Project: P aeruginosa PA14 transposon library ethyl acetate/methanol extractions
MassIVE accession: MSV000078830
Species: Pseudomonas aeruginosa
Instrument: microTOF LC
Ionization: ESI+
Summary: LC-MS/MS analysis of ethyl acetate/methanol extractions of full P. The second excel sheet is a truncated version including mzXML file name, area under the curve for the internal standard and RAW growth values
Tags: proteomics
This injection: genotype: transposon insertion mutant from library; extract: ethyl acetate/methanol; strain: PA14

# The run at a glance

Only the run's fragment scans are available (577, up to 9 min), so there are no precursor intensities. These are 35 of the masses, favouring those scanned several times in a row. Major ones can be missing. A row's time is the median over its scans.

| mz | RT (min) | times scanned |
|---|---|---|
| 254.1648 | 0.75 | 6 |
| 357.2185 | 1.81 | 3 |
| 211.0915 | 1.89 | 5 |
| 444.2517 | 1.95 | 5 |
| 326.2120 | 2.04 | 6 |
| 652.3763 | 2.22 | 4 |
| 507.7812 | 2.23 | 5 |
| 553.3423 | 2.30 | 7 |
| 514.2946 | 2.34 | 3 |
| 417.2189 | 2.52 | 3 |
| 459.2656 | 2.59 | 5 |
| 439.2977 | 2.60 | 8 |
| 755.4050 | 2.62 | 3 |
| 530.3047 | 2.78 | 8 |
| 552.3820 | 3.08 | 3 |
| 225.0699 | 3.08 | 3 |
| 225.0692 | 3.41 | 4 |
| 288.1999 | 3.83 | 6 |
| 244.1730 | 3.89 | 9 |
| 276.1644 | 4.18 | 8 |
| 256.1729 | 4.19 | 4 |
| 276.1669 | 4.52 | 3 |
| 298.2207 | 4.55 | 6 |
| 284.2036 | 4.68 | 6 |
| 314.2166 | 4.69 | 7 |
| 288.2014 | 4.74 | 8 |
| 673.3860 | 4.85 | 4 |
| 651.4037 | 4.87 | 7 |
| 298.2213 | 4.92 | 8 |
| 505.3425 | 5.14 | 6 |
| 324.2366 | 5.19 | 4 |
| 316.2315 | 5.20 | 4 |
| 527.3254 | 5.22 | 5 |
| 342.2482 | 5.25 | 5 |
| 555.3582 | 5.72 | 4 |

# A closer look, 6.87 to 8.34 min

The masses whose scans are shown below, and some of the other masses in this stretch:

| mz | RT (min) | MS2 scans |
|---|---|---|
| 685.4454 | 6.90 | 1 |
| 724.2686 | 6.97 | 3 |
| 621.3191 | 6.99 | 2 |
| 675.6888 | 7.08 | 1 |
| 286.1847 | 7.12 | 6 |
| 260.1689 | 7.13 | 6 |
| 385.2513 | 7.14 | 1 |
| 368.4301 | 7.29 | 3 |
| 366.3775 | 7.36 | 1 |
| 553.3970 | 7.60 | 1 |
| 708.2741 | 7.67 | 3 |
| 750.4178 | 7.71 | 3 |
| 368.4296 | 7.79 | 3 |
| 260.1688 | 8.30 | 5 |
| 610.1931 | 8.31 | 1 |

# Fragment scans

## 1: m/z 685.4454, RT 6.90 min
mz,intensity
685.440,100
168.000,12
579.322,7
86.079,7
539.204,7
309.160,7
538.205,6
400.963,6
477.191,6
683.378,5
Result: Best ion formula, uncertain: C42H63NaO4P+. Another ion of the same compound would help confirm this.

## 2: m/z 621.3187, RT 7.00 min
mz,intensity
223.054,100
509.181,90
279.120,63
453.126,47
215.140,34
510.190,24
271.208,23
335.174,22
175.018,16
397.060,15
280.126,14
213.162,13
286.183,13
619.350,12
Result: Best ion formula, uncertain: C33H51O7P2+.
Fragment ions: 213.162 C16H21+ | 271.208 C19H27O+ | 397.060 C17H19O7P2+ | 453.126 C21H27O7P2+ | 509.181 C25H35O7P2+
Ranked candidates for C33H50O7P2 [M+H]+: CC(C)(C)c1ccc(OP2OCC3(CO2)COP(=O)(Oc2ccc(C(C)(C)C)cc2C(C)(C)C)OC3)c(C(C)(C)C)c1 28% | not listed 72%

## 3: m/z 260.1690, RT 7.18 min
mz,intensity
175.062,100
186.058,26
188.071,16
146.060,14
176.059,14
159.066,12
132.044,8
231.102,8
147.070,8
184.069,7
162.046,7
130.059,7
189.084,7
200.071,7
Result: Probably not a sample metabolite as such: calcium adduct ion, CaC15H26N+. This scan alone may not settle the call.

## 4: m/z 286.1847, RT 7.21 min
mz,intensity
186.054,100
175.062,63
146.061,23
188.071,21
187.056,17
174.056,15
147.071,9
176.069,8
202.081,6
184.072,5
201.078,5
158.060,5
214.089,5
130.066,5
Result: Probably not a sample metabolite as such: calcium adduct ion, CaC15H29NNa+.

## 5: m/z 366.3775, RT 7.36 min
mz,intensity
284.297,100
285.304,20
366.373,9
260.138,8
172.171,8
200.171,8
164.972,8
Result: Best ion formula, uncertain: C24H48NO+. This scan alone may not settle the call.
Fragment ions: 172.171 C10H22NO+ | 284.297 C18H38NO+ (C6H10 lost) | 366.373 C24H48NO+ (precursor)
Ranked candidates for C24H47NO [M+H]+: N-cyclohexyloctadecanamide, CCCCCCCCCCCCCCCCCC(=O)NC1CCCCC1 18% | not listed 82%

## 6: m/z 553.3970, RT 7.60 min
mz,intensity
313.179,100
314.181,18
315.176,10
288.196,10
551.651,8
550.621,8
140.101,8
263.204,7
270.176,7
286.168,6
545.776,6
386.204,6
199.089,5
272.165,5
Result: Best ion formula, uncertain: C30H58NaO5S+.
Fragment ions: 263.204 C14H31O2S+ | 313.179 C15H30NaO3S+
Ranked candidates for C30H58O5S [M+Na]+: Didodecyl 3,3'-sulphinylbispropionate, CCCCCCCCCCCCOC(=O)CC[S+]([O-])CCC(=O)OCCCCCCCCCCCC 35% | not listed 65%

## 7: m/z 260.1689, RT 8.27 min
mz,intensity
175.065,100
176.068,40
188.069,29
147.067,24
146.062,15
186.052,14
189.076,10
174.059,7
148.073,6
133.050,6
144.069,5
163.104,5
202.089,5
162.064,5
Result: Probably not a sample metabolite as such: calcium adduct ion, CaC15H26N+. This scan alone may not settle the call.

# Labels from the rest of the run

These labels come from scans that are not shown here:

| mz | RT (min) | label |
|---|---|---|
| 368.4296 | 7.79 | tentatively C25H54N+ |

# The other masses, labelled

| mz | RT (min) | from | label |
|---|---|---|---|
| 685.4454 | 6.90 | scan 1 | tentatively C42H63NaO4P+ |
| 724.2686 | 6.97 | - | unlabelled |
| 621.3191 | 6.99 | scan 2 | tentatively C33H51O7P2+ |
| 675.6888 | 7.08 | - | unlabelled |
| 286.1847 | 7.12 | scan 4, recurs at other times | probably a calcium adduct ion (perhaps background, or a peak's tail) |
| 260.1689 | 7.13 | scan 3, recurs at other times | probably a calcium adduct ion (perhaps background, or a peak's tail) |
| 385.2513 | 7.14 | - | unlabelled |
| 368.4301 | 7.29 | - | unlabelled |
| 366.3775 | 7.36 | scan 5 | tentatively C24H48NO+ |
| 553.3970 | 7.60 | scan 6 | tentatively C30H58NaO5S+ |
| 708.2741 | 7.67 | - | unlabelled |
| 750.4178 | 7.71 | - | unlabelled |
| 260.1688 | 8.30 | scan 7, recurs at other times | probably a calcium adduct ion (perhaps background, or a peak's tail) |
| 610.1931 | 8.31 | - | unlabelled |